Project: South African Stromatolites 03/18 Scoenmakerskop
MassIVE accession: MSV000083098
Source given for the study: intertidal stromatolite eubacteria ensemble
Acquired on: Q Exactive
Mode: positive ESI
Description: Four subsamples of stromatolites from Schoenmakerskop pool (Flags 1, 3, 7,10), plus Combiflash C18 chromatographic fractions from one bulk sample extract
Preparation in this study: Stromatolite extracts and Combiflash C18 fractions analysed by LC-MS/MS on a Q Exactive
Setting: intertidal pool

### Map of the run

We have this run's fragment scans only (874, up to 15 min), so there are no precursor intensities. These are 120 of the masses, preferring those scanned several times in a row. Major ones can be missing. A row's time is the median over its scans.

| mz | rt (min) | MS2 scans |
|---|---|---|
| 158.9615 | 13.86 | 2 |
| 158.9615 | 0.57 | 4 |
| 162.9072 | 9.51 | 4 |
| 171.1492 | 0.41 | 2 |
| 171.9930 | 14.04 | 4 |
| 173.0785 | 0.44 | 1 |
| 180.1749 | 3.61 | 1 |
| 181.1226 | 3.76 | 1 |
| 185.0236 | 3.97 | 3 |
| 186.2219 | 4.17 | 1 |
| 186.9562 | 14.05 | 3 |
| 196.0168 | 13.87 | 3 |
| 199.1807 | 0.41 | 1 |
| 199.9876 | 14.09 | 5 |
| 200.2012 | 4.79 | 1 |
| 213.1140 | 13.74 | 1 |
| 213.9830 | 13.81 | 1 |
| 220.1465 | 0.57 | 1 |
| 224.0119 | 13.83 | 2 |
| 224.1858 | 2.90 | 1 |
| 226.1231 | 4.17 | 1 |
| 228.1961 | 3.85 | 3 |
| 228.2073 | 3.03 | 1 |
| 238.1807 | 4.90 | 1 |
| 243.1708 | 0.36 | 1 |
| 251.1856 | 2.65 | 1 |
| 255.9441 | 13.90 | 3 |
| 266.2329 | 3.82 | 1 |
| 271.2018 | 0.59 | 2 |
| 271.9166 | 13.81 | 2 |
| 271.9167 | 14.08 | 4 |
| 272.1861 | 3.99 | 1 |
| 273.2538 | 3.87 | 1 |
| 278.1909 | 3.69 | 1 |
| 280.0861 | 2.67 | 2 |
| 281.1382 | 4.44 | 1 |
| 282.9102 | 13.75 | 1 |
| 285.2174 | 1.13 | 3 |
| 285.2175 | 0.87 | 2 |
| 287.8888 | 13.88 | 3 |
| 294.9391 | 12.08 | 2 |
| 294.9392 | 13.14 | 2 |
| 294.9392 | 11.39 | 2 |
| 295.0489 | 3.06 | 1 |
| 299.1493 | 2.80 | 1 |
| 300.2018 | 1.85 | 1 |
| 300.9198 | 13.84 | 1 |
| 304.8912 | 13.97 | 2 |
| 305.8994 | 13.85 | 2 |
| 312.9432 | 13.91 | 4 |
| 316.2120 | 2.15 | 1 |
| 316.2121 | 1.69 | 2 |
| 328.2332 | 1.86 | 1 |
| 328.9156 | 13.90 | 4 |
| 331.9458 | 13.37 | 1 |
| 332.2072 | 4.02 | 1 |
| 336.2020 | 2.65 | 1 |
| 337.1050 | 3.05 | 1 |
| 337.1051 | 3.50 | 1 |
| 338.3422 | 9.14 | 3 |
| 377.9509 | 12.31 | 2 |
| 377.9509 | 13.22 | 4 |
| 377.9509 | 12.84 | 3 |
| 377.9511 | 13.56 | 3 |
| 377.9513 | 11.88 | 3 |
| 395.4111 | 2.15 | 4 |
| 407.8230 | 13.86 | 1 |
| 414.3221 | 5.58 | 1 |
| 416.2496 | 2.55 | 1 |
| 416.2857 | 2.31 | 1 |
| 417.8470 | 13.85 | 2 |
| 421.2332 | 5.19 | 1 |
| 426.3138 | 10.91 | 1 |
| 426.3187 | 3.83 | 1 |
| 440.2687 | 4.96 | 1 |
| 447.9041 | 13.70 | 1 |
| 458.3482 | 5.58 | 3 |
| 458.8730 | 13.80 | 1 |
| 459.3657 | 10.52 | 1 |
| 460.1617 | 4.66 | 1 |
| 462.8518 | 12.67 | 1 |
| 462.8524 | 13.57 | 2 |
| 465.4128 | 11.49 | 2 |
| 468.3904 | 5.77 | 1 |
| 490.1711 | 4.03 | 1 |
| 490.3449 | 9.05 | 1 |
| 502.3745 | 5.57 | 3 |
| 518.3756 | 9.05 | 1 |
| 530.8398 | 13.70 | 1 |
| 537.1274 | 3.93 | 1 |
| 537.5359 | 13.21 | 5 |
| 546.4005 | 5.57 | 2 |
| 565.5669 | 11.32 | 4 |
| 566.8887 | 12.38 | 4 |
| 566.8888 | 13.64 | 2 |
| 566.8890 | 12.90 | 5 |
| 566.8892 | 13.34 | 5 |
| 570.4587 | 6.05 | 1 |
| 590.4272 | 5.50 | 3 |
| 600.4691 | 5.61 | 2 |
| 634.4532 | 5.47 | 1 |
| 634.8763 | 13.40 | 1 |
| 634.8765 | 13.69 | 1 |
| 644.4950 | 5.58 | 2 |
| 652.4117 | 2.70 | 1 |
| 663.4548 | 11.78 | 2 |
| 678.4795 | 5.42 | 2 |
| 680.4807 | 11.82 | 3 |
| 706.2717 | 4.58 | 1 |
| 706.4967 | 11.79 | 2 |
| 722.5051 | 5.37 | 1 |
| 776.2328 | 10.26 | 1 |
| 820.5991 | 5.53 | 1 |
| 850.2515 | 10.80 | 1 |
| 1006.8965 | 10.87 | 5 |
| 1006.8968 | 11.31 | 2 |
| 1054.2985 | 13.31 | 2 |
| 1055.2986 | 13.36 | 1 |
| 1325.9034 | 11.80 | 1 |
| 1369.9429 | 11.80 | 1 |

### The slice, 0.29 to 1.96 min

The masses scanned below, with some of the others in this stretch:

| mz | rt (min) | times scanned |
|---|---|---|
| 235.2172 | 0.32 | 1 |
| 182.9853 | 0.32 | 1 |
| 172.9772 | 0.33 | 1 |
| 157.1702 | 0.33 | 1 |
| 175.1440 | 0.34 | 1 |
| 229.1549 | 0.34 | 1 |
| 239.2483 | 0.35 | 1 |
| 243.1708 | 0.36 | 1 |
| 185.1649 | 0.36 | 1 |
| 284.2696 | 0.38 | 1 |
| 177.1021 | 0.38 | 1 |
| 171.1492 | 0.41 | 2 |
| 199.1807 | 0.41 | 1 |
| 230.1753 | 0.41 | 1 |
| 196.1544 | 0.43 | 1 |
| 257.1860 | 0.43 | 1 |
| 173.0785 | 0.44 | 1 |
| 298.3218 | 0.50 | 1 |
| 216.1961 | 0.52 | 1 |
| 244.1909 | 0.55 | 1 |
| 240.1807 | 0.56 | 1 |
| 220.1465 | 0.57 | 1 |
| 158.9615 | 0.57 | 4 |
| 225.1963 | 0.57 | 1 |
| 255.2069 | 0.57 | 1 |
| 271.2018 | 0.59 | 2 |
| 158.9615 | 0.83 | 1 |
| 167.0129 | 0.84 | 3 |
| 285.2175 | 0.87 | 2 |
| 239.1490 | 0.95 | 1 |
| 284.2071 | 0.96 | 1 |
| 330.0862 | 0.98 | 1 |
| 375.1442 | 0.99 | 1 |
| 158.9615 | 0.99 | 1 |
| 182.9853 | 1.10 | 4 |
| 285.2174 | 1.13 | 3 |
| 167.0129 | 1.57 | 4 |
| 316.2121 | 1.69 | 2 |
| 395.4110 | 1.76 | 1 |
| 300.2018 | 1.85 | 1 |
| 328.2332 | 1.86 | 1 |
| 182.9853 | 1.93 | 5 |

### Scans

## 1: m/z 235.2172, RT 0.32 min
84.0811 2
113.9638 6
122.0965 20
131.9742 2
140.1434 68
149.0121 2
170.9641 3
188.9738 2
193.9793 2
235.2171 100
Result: C15H27N2+; most likely C15H26N2 as [M+H]+. No structure assigned. Confidence 0.79.
Fragment ions:
235.2171: C15H27N2+ (precursor)
140.1434: C9H18N+
122.0965: C8H12N+
Possible structures for C15H26N2 [M+H]+ (probability):
4-(2,5-dimethylpyrrol-1-yl)-2,2,6,6-tetramethylpiperidine, Cc1ccc(C)n1C1CC(C)(C)NC(C)(C)C1 0.10
something else 0.90

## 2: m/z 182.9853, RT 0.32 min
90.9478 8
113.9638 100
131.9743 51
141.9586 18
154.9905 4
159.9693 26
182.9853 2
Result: Likely inorganic or metal-containing ion. Confidence 0.80.

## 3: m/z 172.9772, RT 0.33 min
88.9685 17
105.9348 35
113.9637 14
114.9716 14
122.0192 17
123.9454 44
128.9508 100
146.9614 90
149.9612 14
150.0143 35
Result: Likely inorganic or metal-containing ion. Confidence 0.80.

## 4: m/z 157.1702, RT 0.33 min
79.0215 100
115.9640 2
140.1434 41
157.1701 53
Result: C9H21N2+; most likely C9H20N2 as [M+H]+. No structure assigned. Much of the strong signal is not assigned to this ion.

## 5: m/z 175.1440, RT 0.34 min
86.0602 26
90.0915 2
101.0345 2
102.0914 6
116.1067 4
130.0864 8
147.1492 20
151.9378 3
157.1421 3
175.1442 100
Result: C8H19N2O2+; most likely C8H18N2O2 as [M+H]+. No structure assigned. Confidence 0.92.
Fragment ions:
175.1442: C8H19N2O2+ (precursor)
147.1492: C7H19N2O+
130.0864: C6H12NO2+
116.1067: C6H14NO+
102.0914: C5H12NO+
90.0915: C4H12NO+
86.0602: C4H8NO+

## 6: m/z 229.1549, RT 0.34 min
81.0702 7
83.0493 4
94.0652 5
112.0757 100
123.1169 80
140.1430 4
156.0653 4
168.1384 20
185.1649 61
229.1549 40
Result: [M+H]+ of C11H20N2O3; best candidate, uncertain: CC1(C)CC(NC(=O)C(=O)O)CC(C)(C)N1. Confidence 0.56.
Fragment ions:
229.1549: C11H21N2O3+ (precursor)
185.1649: C10H21N2O+
168.1384: C10H18NO+
156.0653: C7H10NO3+
140.1430: C9H18N+
123.1169: C9H15+
112.0757: C6H10NO+
94.0652: C6H8N+
83.0493: C5H7O+
81.0702: C6H9+
Possible structures for C11H20N2O3 [M+H]+ (probability):
CC1(C)CC(NC(=O)C(=O)O)CC(C)(C)N1 0.56
something else 0.44

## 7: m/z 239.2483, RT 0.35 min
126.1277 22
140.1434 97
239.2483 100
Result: C15H31N2+; most likely C15H30N2 as [M+H]+. No structure assigned. Confidence 0.98.
Fragment ions:
239.2483: C15H31N2+ (precursor)
140.1434: C9H18N+
126.1277: C8H16N+

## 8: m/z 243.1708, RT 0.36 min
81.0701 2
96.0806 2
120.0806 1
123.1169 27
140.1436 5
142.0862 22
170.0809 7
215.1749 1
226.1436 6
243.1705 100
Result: The ion is C12H23N2O3+. Confidence 0.98. Likely class: Carboxylic acids and derivatives.
Fragment ions:
243.1705: C12H23N2O3+ (precursor)
226.1436: C12H20NO3+
215.1749: C11H23N2O2+
170.0809: C8H12NO3+
142.0862: C7H12NO2+
140.1436: C9H18N+
123.1169: C9H15+
120.0806: C8H10N+
96.0806: C6H10N+
81.0701: C6H9+
Possible structures for C12H22N2O3 [M+H]+ (probability):
CC1(C)CC(N(C=O)CC(=O)O)CC(C)(C)N1 (in silico) 0.17
something else 0.83

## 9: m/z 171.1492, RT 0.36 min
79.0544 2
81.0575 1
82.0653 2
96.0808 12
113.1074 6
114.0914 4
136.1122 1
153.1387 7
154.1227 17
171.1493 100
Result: The ion is C9H19N2O+. Confidence 1.00.
Fragment ions:
171.1493: C9H19N2O+ (precursor)
154.1227: C9H16NO+
153.1387: C9H17N2+
136.1122: C9H14N+
114.0914: C6H12NO+
113.1074: C6H13N2+
96.0808: C6H10N+
82.0653: C5H8N+
79.0544: C6H7+

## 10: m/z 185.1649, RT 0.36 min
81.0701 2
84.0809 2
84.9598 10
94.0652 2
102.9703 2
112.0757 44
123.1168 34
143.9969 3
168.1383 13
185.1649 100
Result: The ion is C10H21N2O+. May be an in-source fragment. Confidence 0.96.
Fragment ions:
185.1649: C10H21N2O+ (precursor)
168.1383: C10H18NO+
123.1168: C9H15+
112.0757: C6H10NO+
94.0652: C6H8N+
81.0701: C6H9+

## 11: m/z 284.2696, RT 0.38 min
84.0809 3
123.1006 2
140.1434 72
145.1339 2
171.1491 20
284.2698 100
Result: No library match. Candidate ion formulas, none certain: C16H34N3O+ 0.78. If right, neutral C16H33N3O, [M+H]+. Assuming C16H34N3O+: fragments: 171.1491 C9H19N2O+, 140.1434 C9H18N+, 84.0809 C5H10N+.

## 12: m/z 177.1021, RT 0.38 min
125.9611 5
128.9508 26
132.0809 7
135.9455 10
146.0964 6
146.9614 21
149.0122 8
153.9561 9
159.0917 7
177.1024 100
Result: Tentative composition C10H13N2O+.

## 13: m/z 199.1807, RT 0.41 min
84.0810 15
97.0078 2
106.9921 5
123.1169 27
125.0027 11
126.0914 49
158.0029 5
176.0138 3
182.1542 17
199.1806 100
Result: [M+H]+ of C11H22N2O; best candidate, uncertain: N-(2,2,6,6-tetramethylpiperidin-4-yl)acetamide, CC(=O)NC1CC(C)(C)NC(C)(C)C1. Confidence 0.53.
Fragment ions:
199.1806: C11H23N2O+ (precursor)
182.1542: C11H20NO+
126.0914: C7H12NO+
123.1169: C9H15+
84.0810: C5H10N+
Possible structures for C11H22N2O [M+H]+ (probability):
N-(2,2,6,6-tetramethylpiperidin-4-yl)acetamide, CC(=O)NC1CC(C)(C)NC(C)(C)C1 0.53
something else 0.47

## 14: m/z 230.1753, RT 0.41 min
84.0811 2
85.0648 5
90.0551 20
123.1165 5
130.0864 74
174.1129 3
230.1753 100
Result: C12H24NO3+; most likely C12H23NO3 as [M+H]+. No structure assigned. Confidence 0.90.
Fragment ions:
230.1753: C12H24NO3+ (precursor)
174.1129: C8H16NO3+
130.0864: C6H12NO2+
123.1165: C9H15+
90.0551: C3H8NO2+
85.0648: C5H9O+
Possible structures for C12H23NO3 [M+H]+ (probability):
CC1(C)CC(O)CC(C)(C)N1CCC(=O)O 0.17
CC(=O)CON1C(C)(C)CC(O)CC1(C)C 0.05
COC(=O)CN1C(C)(C)CC(O)CC1(C)C 0.03
something else 0.75

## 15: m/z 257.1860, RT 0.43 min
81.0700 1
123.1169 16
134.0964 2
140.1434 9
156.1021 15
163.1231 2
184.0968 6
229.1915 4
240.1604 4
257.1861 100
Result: C13H25N2O3+; most likely C13H24N2O3 as [M+H]+. No structure assigned. Confidence 0.98.
Fragment ions:
257.1861: C13H25N2O3+ (precursor)
240.1604: C13H22NO3+
229.1915: C12H25N2O2+
184.0968: C9H14NO3+
163.1231: C10H15N2+
156.1021: C8H14NO2+
140.1434: C9H18N+
134.0964: C9H12N+
123.1169: C9H15+
81.0700: C6H9+
Possible structures for C13H24N2O3 [M+H]+ (probability):
CC1(C)CC(N(C=O)CCC(=O)O)CC(C)(C)N1 (in silico) 0.12
CC1(C)CC(NC(=O)CCC(=O)O)CC(C)(C)N1 0.10
something else 0.78

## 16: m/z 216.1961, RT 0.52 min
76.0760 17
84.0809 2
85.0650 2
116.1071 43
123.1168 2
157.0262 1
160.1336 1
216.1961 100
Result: The ion is C12H26NO2+. Confidence 1.00.
Fragment ions:
216.1961: C12H26NO2+ (precursor)
123.1168: C9H15+
116.1071: C6H14NO+
85.0650: C5H9O+
76.0760: C3H10NO+

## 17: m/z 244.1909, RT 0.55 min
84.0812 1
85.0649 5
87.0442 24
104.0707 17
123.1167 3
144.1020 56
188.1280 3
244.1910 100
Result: C13H26NO3+; most likely C13H25NO3 as [M+H]+. No structure assigned. Confidence 0.99. Likely class: Piperidines.
Fragment ions:
244.1910: C13H26NO3+ (precursor)
188.1280: C9H18NO3+
144.1020: C7H14NO2+
123.1167: C9H15+
104.0707: C4H10NO2+
87.0442: C4H7O2+
85.0649: C5H9O+
Possible structures for C13H25NO3 [M+H]+ (probability):
CC(=O)OCCN1C(C)(C)CC(O)CC1(C)C (in silico) 0.13
CC1(C)CC(O)CC(C)(C)N1CCCC(=O)O 0.06
something else 0.81

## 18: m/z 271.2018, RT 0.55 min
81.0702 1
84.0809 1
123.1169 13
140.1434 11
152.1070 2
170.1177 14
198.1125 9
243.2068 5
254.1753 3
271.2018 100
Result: C14H27N2O3+; most likely C14H26N2O3 as [M+H]+. No structure assigned. Confidence 0.95.
Fragment ions:
271.2018: C14H27N2O3+ (precursor)
254.1753: C14H24NO3+
243.2068: C13H27N2O2+
198.1125: C10H16NO3+
170.1177: C9H16NO2+
152.1070: C9H14NO+
140.1434: C9H18N+
123.1169: C9H15+
84.0809: C5H10N+
81.0702: C6H9+
Possible structures for C14H26N2O3 [M+H]+ (probability):
CC1(C)CC(N(C=O)CCCC(=O)O)CC(C)(C)N1 (in silico) 0.16
CC1(C)CC(NC(=O)CCCC(=O)O)CC(C)(C)N1 0.05
something else 0.79

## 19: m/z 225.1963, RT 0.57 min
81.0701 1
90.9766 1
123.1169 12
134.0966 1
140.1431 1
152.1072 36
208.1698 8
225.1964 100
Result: C13H25N2O+; most likely C13H24N2O as [M+H]+. No structure assigned. Confidence 0.96.
Fragment ions:
225.1964: C13H25N2O+ (precursor)
208.1698: C13H22NO+
152.1072: C9H14NO+
123.1169: C9H15+
Possible structures for C13H24N2O [M+H]+ (probability):
C=C(C)C(=O)NC1CC(C)(C)NC(C)(C)C1 0.47
1-(2,2,6,6-tetramethylpiperidin-4-yl)pyrrolidin-2-one, CC1(C)CC(N2CCCC2=O)CC(C)(C)N1 0.20
N-(2,2,6,6-tetramethylpiperidin-4-yl)but-2-enamide, CC=CC(=O)NC1CC(C)(C)NC(C)(C)C1 0.06
CC1(C)CC(NC(=O)C2CC2)CC(C)(C)N1 0.04
something else 0.23

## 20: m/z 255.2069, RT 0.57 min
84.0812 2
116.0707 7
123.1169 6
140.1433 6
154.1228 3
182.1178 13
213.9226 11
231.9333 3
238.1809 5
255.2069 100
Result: The ion is C14H27N2O2+. Confidence 1.00.
Fragment ions:
255.2069: C14H27N2O2+ (precursor)
238.1809: C14H24NO2+
182.1178: C10H16NO2+
154.1228: C9H16NO+
140.1433: C9H18N+
123.1169: C9H15+
116.0707: C5H10NO2+
84.0812: C5H10N+

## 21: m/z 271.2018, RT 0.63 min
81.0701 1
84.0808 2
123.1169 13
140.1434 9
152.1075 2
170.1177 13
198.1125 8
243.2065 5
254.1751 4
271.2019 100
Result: C14H27N2O3+; most likely C14H26N2O3 as [M+H]+. No structure assigned. Confidence 0.95.
Fragment ions:
271.2019: C14H27N2O3+ (precursor)
254.1751: C14H24NO3+
243.2065: C13H27N2O2+
198.1125: C10H16NO3+
170.1177: C9H16NO2+
152.1075: C9H14NO+
140.1434: C9H18N+
123.1169: C9H15+
84.0808: C5H10N+
81.0701: C6H9+
Possible structures for C14H26N2O3 [M+H]+ (probability):
CC1(C)CC(N(C=O)CCCC(=O)O)CC(C)(C)N1 (in silico) 0.16
CC1(C)CC(NC(=O)CCCC(=O)O)CC(C)(C)N1 0.05
something else 0.79

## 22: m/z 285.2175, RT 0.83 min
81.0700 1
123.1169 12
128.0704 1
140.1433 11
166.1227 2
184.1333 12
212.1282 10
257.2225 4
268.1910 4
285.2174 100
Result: Tentative composition C15H29N2O3+. Confidence 0.81.
Fragment ions:
285.2174: C15H29N2O3+ (precursor)
268.1910: C15H26NO3+
257.2225: C14H29N2O2+
212.1282: C11H18NO3+
184.1333: C10H18NO2+
166.1227: C10H16NO+
140.1433: C9H18N+
128.0704: C6H10NO2+
123.1169: C9H15+
81.0700: C6H9+

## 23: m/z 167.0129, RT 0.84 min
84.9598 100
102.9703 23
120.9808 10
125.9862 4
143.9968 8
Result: Likely inorganic or metal-containing ion. Confidence 0.80.

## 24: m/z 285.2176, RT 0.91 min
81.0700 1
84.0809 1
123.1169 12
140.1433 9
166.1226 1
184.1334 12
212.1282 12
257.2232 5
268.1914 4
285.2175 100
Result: Tentative composition C15H29N2O3+. Confidence 0.81.
Fragment ions:
285.2175: C15H29N2O3+ (precursor)
268.1914: C15H26NO3+
257.2232: C14H29N2O2+
212.1282: C11H18NO3+
184.1334: C10H18NO2+
166.1226: C10H16NO+
140.1433: C9H18N+
123.1169: C9H15+
84.0809: C5H10N+
81.0700: C6H9+

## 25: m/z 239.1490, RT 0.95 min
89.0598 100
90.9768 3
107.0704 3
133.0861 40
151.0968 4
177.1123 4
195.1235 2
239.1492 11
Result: The ion is C10H23O6+. Confidence 1.00. Likely class: Organooxygen compounds. May be an in-source fragment.
Fragment ions:
239.1492: C10H23O6+ (precursor)
133.0861: C6H13O3+
89.0598: C4H9O2+

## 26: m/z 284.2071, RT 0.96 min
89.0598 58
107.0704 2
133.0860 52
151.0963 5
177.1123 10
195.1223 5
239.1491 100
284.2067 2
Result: C12H30NO6+; most likely C12H26O6 as [M+NH4]+. No structure assigned. Confidence 0.92. Likely class: Organooxygen compounds.
Fragment ions:
284.2067: C12H30NO6+ (precursor)
239.1491: C10H23O6+
195.1223: C8H19O5+
151.0963: C6H15O4+
133.0860: C6H13O3+
89.0598: C4H9O2+
Possible structures for C12H26O6 [M+NH4]+ (probability):
3,6,9,12,15-Pentaoxaheptadecan-1-ol, CCOCCOCCOCCOCCOCCO 0.51
something else 0.49

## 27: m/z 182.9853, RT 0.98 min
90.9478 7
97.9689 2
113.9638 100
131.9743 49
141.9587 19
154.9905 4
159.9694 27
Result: Likely inorganic or metal-containing ion. Confidence 0.80.

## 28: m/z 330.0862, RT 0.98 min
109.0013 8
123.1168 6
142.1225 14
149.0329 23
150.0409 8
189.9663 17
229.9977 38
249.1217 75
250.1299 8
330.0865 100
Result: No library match. No formula scored well. Precursor loses SO3 to 250.1299.

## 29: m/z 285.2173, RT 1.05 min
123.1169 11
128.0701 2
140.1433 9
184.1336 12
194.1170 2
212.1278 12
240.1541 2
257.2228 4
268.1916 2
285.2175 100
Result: Tentative composition C15H29N2O3+. Confidence 0.81.
Fragment ions:
285.2175: C15H29N2O3+ (precursor)
268.1916: C15H26NO3+
257.2228: C14H29N2O2+
212.1278: C11H18NO3+
184.1336: C10H18NO2+
140.1433: C9H18N+
128.0701: C6H10NO2+
123.1169: C9H15+

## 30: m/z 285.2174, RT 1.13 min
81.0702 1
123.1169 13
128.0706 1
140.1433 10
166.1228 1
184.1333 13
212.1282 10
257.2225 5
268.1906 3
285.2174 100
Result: Tentative composition C15H29N2O3+. Confidence 0.81.
Fragment ions:
285.2174: C15H29N2O3+ (precursor)
268.1906: C15H26NO3+
257.2225: C14H29N2O2+
212.1282: C11H18NO3+
184.1333: C10H18NO2+
166.1228: C10H16NO+
140.1433: C9H18N+
128.0706: C6H10NO2+
123.1169: C9H15+
81.0702: C6H9+

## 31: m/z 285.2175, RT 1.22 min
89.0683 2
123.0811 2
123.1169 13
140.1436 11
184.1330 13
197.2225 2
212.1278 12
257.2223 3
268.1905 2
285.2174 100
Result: Tentative composition C15H29N2O3+. Confidence 0.81.
Fragment ions:
285.2174: C15H29N2O3+ (precursor)
268.1905: C15H26NO3+
257.2223: C14H29N2O2+
212.1278: C11H18NO3+
184.1330: C10H18NO2+
140.1436: C9H18N+
123.1169: C9H15+
123.0811: C8H11O+

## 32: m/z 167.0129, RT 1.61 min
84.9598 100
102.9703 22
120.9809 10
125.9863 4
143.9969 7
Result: Likely inorganic or metal-containing ion. Confidence 0.80.

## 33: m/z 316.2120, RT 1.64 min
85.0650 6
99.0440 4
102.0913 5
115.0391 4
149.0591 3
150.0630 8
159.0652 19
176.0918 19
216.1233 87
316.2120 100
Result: [M+H]+ of C16H29NO5; best candidate, uncertain: COC(=O)CCC(=O)OCCN1C(C)(C)CC(O)CC1(C)C. Confidence 0.65.
Fragment ions:
316.2120: C16H30NO5+ (precursor)
216.1233: C10H18NO4+
176.0918: C7H14NO4+
159.0652: C7H11O4+
115.0391: C5H7O3+
102.0913: C5H12NO+
99.0440: C5H7O2+
85.0650: C5H9O+
Possible structures for C16H29NO5 [M+H]+ (probability):
COC(=O)CCC(=O)OCCN1C(C)(C)CC(O)CC1(C)C 0.65
C=C(CC(=O)OC)OOCCN1C(C)(C)CC(O)CC1(C)C 0.06
COC(=O)CCC(=O)OCCN1C(C)(C)CCC(O)C1(C)C 0.03
something else 0.26

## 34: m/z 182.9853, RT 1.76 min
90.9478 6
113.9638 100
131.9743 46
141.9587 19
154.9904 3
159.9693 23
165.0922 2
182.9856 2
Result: Likely inorganic or metal-containing ion. Confidence 0.80.

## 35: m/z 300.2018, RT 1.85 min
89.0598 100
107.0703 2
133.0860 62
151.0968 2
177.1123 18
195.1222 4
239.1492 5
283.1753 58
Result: [M+NH4]+ of C12H26O7; best candidate, uncertain: Hexaethylene glycol, OCCOCCOCCOCCOCCOCCO. Confidence 0.67. Likely class: Organooxygen compounds.
Fragment ions:
283.1753: C12H27O7+
239.1492: C10H23O6+
195.1222: C8H19O5+
133.0860: C6H13O3+
89.0598: C4H9O2+
Possible structures for C12H26O7 [M+NH4]+ (probability):
Hexaethylene glycol, OCCOCCOCCOCCOCCOCCO 0.67
something else 0.33

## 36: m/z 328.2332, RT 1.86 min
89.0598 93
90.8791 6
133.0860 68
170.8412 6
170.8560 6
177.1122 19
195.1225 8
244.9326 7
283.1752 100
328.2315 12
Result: C14H34NO7+; most likely C14H30O7 as [M+NH4]+. No structure assigned. Confidence 0.90. Likely class: Organooxygen compounds.
Fragment ions:
328.2315: C14H34NO7+ (precursor)
283.1752: C12H27O7+
195.1225: C8H19O5+
177.1122: C8H17O4+
133.0860: C6H13O3+
89.0598: C4H9O2+
Possible structures for C14H30O7 [M+NH4]+ (probability):
CCOCCOCCOCCOCCOCCOCCO 0.49
something else 0.51

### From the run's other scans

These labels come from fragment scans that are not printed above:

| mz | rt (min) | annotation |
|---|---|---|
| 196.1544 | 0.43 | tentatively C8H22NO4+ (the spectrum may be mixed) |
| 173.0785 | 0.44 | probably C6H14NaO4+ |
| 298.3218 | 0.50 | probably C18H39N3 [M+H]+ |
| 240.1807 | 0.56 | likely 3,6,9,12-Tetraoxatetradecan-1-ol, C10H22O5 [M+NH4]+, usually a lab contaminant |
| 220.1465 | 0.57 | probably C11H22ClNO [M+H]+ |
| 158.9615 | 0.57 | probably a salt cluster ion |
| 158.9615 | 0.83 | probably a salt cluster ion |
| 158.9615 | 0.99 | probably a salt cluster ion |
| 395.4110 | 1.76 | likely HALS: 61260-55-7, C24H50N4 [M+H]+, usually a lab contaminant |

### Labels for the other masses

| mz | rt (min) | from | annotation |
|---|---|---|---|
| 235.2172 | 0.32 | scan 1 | probably C15H26N2 [M+H]+ |
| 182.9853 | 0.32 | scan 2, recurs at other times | probably an inorganic or metal-containing ion (perhaps background, or a peak's tail) |
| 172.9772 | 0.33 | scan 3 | probably an inorganic or metal-containing ion |
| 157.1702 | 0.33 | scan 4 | probably C9H20N2 [M+H]+ (the spectrum may be mixed) |
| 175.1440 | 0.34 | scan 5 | probably C8H18N2O2 [M+H]+ |
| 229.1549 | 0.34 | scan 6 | tentatively CC1(C)CC(NC(=O)C(=O)O)CC(C)(C)N1, C11H20N2O3 [M+H]+, usually a lab contaminant |
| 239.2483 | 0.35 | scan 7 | probably C15H30N2 [M+H]+ |
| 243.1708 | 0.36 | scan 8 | C12H23N2O3+ |
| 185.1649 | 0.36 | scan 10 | C10H21N2O+ |
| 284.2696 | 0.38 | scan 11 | unlabelled |
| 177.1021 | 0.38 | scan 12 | tentatively C10H13N2O+ |
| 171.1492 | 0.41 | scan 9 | C9H19N2O+ |
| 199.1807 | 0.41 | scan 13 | tentatively N-(2,2,6,6-tetramethylpiperidin-4-yl)acetamide, C11H22N2O [M+H]+, usually a lab contaminant |
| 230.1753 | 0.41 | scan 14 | probably C12H23NO3 [M+H]+ |
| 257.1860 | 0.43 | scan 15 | probably C13H24N2O3 [M+H]+ |
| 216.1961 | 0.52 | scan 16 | C12H26NO2+ |
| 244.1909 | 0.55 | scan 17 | probably C13H25NO3 [M+H]+ |
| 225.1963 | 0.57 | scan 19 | probably C13H24N2O [M+H]+ |
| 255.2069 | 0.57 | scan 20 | C14H27N2O2+ |
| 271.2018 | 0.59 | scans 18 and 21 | probably C14H26N2O3 [M+H]+ |
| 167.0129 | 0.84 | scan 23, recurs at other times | probably an inorganic or metal-containing ion (perhaps background, or a peak's tail) |
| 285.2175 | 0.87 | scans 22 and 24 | tentatively C15H29N2O3+ |
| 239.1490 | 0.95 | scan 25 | C10H23O6+ |
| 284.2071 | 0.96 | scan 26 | probably C12H26O6 [M+NH4]+ |
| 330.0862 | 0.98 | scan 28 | unlabelled |
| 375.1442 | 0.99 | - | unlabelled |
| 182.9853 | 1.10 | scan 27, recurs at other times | probably an inorganic or metal-containing ion (perhaps background, or a peak's tail) |
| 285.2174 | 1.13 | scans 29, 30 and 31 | tentatively C15H29N2O3+ |
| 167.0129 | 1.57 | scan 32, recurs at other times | probably an inorganic or metal-containing ion (perhaps background, or a peak's tail) |
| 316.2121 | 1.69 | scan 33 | tentatively COC(=O)CCC(=O)OCCN1C(C)(C)CC(O)CC1(C)C, C16H29NO5 [M+H]+, usually a lab contaminant |
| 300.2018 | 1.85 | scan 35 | tentatively Hexaethylene glycol, C12H26O7 [M+NH4]+, usually a lab contaminant |
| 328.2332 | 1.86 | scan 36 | probably C14H30O7 [M+NH4]+ |
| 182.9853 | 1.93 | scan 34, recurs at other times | probably an inorganic or metal-containing ion (perhaps background, or a peak's tail) |